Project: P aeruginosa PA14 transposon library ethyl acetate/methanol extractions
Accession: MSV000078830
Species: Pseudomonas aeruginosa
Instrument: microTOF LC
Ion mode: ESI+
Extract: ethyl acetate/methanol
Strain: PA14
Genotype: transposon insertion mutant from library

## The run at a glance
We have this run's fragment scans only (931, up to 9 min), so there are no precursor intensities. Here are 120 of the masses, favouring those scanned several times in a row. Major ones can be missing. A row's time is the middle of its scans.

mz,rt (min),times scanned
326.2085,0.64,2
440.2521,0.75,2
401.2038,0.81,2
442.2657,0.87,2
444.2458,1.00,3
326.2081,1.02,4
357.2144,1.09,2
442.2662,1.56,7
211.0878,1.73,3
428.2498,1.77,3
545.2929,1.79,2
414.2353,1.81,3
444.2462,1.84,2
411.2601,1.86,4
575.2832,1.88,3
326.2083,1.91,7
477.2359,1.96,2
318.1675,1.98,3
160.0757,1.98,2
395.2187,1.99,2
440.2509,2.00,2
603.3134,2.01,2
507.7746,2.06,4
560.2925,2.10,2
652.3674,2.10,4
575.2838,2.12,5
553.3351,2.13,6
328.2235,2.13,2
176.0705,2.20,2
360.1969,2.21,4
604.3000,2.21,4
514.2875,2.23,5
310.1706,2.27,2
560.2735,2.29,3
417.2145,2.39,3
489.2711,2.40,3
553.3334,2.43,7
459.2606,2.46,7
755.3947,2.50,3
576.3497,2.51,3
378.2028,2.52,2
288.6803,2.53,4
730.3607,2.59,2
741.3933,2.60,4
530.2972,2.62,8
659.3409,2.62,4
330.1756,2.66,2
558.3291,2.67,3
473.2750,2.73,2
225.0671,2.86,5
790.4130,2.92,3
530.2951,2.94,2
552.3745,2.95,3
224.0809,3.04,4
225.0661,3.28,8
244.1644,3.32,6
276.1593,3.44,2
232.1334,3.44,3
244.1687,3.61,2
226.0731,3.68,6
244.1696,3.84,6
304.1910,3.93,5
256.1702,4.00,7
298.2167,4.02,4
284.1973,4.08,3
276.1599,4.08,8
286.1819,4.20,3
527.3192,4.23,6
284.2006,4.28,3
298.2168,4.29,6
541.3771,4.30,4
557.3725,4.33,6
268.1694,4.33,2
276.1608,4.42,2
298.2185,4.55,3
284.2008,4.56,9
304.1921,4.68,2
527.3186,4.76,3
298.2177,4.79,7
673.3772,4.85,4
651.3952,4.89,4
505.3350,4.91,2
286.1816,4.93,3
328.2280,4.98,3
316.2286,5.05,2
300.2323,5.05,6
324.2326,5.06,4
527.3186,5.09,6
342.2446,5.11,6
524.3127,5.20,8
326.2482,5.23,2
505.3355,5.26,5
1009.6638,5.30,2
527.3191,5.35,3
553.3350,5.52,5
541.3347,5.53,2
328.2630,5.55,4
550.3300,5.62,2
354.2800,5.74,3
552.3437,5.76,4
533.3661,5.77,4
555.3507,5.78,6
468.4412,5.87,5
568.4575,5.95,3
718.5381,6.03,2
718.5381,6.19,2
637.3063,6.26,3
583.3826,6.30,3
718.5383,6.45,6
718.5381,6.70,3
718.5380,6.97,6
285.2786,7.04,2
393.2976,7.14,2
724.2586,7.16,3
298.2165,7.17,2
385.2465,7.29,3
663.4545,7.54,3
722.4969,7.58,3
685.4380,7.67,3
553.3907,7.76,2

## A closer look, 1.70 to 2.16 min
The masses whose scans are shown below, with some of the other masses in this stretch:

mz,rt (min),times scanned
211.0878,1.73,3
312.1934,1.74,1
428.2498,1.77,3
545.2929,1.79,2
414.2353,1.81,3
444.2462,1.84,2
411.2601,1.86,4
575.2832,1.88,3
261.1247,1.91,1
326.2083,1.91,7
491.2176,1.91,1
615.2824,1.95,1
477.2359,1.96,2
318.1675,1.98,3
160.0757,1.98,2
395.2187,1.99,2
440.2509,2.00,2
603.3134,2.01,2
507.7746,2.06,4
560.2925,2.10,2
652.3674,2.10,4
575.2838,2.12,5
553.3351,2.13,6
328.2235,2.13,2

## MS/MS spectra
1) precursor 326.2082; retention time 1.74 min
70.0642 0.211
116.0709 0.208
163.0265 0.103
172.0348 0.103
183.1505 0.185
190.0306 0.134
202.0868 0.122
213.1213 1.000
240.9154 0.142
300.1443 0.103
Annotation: Ion C16H28N3O4+, likely [M+H]+ of C16H27N3O4; structure open.
Assigned peaks:
  m/z 70.0642 C4H8N+
  m/z 116.0709 C5H10NO2+
  m/z 172.0348 C5H6N3O4+ (loss of C11H22)
  m/z 183.1505 C10H19N2O+ (loss of C6H9NO3)
  m/z 213.1213 C10H17N2O3+ (loss of C6H11NO)
Chance of each structure for C16H27N3O4 [M+H]+:
  Ile-Pro-Pro, CCC(C)C(N)C(=O)N1CCCC1C(=O)N1CCCC1C(=O)O 0.33
  Leu-Pro-Pro, CC(C)CC(N)C(=O)N1CCCC1C(=O)N1CCCC1C(=O)O 0.31
  not listed 0.36

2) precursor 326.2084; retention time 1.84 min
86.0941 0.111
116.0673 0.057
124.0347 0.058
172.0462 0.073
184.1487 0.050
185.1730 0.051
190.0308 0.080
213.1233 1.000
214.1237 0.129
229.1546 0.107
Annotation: Tentative composition C16H28N3O4+. This scan alone may not settle the call.
Assigned peaks:
  m/z 213.1233 C10H17N2O3+ (loss of C6H11NO)
  m/z 214.1237 C14H16NO+
  m/z 229.1546 C11H21N2O3+ (loss of C5H7NO)
Chance of each structure for C16H27N3O4 [M+H]+:
  Ile-Pro-Pro, CCC(C)C(N)C(=O)N1CCCC1C(=O)N1CCCC1C(=O)O 0.25
  Leu-Pro-Pro, CC(C)CC(N)C(=O)N1CCCC1C(=O)N1CCCC1C(=O)O 0.25
  not listed 0.50

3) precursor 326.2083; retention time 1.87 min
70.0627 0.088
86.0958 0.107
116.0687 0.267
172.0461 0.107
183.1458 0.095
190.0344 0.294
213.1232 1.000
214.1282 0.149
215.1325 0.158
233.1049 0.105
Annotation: Tentative composition C16H28N3O4+.
Assigned peaks:
  m/z 86.0958 C5H12N+
  m/z 116.0687 C5H10NO2+
  m/z 213.1232 C10H17N2O3+ (loss of C6H11NO)
Chance of each structure for C16H27N3O4 [M+H]+:
  Ile-Pro-Pro, CCC(C)C(N)C(=O)N1CCCC1C(=O)N1CCCC1C(=O)O 0.31
  Leu-Pro-Pro, CC(C)CC(N)C(=O)N1CCCC1C(=O)N1CCCC1C(=O)O 0.20
  not listed 0.49

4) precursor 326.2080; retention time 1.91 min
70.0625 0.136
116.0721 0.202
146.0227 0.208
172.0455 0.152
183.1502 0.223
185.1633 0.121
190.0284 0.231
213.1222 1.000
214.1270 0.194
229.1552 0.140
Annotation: Tentative composition C16H28N3O4+.
Assigned peaks:
  m/z 116.0721 C5H10NO2+
  m/z 183.1502 C10H19N2O+ (loss of C6H9NO3)
  m/z 185.1633 C10H21N2O+ (loss of C6H7NO3)
  m/z 213.1222 C10H17N2O3+ (loss of C6H11NO)
  m/z 229.1552 C11H21N2O3+ (loss of C5H7NO)
Chance of each structure for C16H27N3O4 [M+H]+:
  Ile-Pro-Pro, CCC(C)C(N)C(=O)N1CCCC1C(=O)N1CCCC1C(=O)O 0.38
  Leu-Pro-Pro, CC(C)CC(N)C(=O)N1CCCC1C(=O)N1CCCC1C(=O)O 0.12
  not listed 0.50

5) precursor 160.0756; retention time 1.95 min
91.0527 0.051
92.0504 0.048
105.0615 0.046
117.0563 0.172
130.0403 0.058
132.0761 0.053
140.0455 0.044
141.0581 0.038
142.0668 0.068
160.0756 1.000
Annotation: Ion C10H10NO+, likely [M+H]+ of C10H9NO; structure open.
Assigned peaks:
  m/z 91.0527 C7H7+ (loss of C3H3NO)
  m/z 92.0504 C6H6N+ (loss of C4H4O)
  m/z 142.0668 C10H8N+ (loss of H2O)
  m/z 160.0756 C10H10NO+ (precursor)
Chance of each structure for C10H9NO [M+H]+:
  1-methyl-2-quinolinone, Cn1c(=O)ccc2ccccc21 0.22
  Hydroxymethylquinoline, Cc1cc(O)c2ccccc2n1 0.04
  1,5-dihydro-1-benzazepin-4-one, O=C1C=CNc2ccccc2C1 0.04
  not listed 0.70

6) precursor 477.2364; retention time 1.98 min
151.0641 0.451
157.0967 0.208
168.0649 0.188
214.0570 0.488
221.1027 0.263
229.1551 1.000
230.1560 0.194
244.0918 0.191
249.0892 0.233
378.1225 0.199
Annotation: Ion C20H37N4O7S+, likely [M+H]+ of C20H36N4O7S; structure open. This scan alone may not settle the call.
Assigned peaks:
  m/z 157.0967 C7H13N2O2+
  m/z 168.0649 C8H10NO3+
  m/z 229.1551 C11H21N2O3+
Chance of each structure for C20H36N4O7S [M+H]+:
  CCC(C)C(NC(=O)C1CCCN1C(=O)C(CCS(C)=O)NC(=O)C(N)C(C)O)C(=O)O (in silico) 0.07
  CC(C)CC(NC(=O)C1CCCN1C(=O)C(CCS(C)=O)NC(=O)C(N)C(C)O)C(=O)O (in silico) 0.03
  not listed 0.90

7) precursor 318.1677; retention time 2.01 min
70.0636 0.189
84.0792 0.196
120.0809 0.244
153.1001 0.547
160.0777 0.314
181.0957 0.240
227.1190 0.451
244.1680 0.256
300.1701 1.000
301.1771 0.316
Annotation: Tentative composition C18H24NO4+. This scan alone may not settle the call. Much of the strong signal is not assigned to this ion.

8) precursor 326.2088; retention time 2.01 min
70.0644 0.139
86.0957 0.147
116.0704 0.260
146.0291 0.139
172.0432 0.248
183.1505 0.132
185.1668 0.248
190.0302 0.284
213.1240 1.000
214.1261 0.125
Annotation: Tentative composition C16H28N3O4+.
Assigned peaks:
  m/z 70.0644 C4H8N+
  m/z 86.0957 C5H12N+
  m/z 116.0704 C5H10NO2+
  m/z 183.1505 C10H19N2O+ (loss of C6H9NO3)
  m/z 185.1668 C10H21N2O+ (loss of C6H7NO3)
  m/z 213.1240 C10H17N2O3+ (loss of C6H11NO)
Chance of each structure for C16H27N3O4 [M+H]+:
  Ile-Pro-Pro, CCC(C)C(N)C(=O)N1CCCC1C(=O)N1CCCC1C(=O)O 0.32
  Leu-Pro-Pro, CC(C)CC(N)C(=O)N1CCCC1C(=O)N1CCCC1C(=O)O 0.20
  not listed 0.48

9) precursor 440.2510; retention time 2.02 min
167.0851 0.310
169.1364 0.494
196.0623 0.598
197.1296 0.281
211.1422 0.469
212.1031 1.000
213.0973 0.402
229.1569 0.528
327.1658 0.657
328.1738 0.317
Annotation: Ion C20H34N5O6+, likely [M+H]+ of C20H33N5O6; structure open. This scan alone may not settle the call.
Assigned peaks:
  m/z 167.0851 C13H11+
  m/z 197.1296 C10H17N2O2+
  m/z 212.1031 C9H14N3O3+
  m/z 213.0973 C8H13N4O3+
  m/z 327.1658 C14H23N4O5+ (loss of C6H11NO)
Chance of each structure for C20H33N5O6 [M+H]+:
  CCC(C)C(N)C(=O)N1CCCC1C(=O)NC(CC(N)=O)C(=O)N1CCCC1C(=O)O (in silico) 0.05
  CC(C)CC(N)C(=O)N1CCCC1C(=O)NC(CC(N)=O)C(=O)N1CCCC1C(=O)O (in silico) 0.05
  not listed 0.90

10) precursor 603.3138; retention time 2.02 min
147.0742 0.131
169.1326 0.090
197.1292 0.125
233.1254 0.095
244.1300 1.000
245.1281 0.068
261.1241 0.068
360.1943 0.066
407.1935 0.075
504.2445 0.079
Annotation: [M+H]+ of C29H42N6O8; probably CC(C)C(N)C(=O)N1CCCC1C(=O)NC(Cc1ccc(O)cc1)C(=O)N1CCCC1C(=O)NC(CCC(N)=O)C(=O)O or a near isomer.
Assigned peaks:
  m/z 169.1326 C9H17N2O+
  m/z 197.1292 C10H17N2O2+
  m/z 233.1254 C8H17N4O4+
  m/z 244.1300 C10H18N3O4+
  m/z 245.1281 C14H17N2O2+
  m/z 261.1241 C14H17N2O3+
  m/z 504.2445 C24H34N5O7+ (loss of C5H9NO)

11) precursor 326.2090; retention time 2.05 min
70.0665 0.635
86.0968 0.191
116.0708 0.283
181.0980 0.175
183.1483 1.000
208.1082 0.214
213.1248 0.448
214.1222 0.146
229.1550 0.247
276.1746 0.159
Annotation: Ion C16H28N3O4+, likely [M+H]+ of C16H27N3O4; structure open.
Assigned peaks:
  m/z 70.0665 C4H8N+
  m/z 86.0968 C5H12N+
  m/z 116.0708 C5H10NO2+
  m/z 181.0980 C9H13N2O2+ (loss of C7H15NO2)
  m/z 183.1483 C10H19N2O+ (loss of C6H9NO3)
  m/z 208.1082 C10H14N3O2+ (loss of C6H14O2)
  m/z 213.1248 C10H17N2O3+ (loss of C6H11NO)
  m/z 214.1222 C14H16NO+
  m/z 229.1550 C11H21N2O3+ (loss of C5H7NO)
Chance of each structure for C16H27N3O4 [M+H]+:
  Ile-Pro-Pro, CCC(C)C(N)C(=O)N1CCCC1C(=O)N1CCCC1C(=O)O 0.31
  Leu-Pro-Pro, CC(C)CC(N)C(=O)N1CCCC1C(=O)N1CCCC1C(=O)O 0.17
  Pro-Ile-Pro, CCC(C)C(NC(=O)C1CCCN1)C(=O)N1CCCC1C(=O)O 0.12
  Pro-Leu-Pro, CC(C)CC(NC(=O)C1CCCN1)C(=O)N1CCCC1C(=O)O 0.10
  not listed 0.30

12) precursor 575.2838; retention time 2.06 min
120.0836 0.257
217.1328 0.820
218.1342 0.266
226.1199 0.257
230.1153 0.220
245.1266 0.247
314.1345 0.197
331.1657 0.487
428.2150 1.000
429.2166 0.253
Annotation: Tentative composition C27H39N6O8+. This scan alone may not settle the call.
Assigned peaks:
  m/z 217.1328 C13H17N2O+
  m/z 314.1345 C13H20N3O6+
Chance of each structure for C27H38N6O8 [M+H]+:
  NC(=O)CCC(NC(=O)C1CCCN1C(=O)C1CCCN1C(=O)C(N)Cc1ccccc1)C(=O)NC(CO)C(=O)O 0.48
  not listed 0.52

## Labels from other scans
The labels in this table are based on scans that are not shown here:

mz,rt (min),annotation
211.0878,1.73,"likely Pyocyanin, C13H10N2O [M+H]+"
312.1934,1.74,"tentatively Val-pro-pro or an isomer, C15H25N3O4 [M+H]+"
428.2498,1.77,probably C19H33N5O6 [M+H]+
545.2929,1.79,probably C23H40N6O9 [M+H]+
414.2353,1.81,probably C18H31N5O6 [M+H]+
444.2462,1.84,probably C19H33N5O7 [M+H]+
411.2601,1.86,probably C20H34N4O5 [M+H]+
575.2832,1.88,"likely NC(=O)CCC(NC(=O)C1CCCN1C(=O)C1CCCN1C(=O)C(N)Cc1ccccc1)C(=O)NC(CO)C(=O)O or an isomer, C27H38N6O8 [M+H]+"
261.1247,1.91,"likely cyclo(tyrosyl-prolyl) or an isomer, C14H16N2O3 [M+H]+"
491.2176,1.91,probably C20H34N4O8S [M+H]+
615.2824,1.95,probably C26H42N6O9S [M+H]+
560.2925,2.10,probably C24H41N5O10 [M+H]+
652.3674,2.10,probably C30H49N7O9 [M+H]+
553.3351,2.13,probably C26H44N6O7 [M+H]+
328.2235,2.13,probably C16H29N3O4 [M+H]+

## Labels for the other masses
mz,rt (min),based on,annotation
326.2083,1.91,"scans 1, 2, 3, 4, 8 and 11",probably C16H27N3O4 [M+H]+
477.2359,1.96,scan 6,probably C20H36N4O7S [M+H]+
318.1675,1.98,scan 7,tentatively C18H24NO4+ (the spectrum may be mixed)
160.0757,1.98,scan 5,probably C10H9NO [M+H]+
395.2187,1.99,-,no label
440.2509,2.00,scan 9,probably C20H33N5O6 [M+H]+
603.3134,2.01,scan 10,"likely CC(C)C(N)C(=O)N1CCCC1C(=O)NC(Cc1ccc(O)cc1)C(=O)N1CCCC1C(=O)NC(CCC(N)=O)C(=O)O or an isomer, C29H42N6O8 [M+H]+"
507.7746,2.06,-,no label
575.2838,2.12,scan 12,tentatively C27H39N6O8+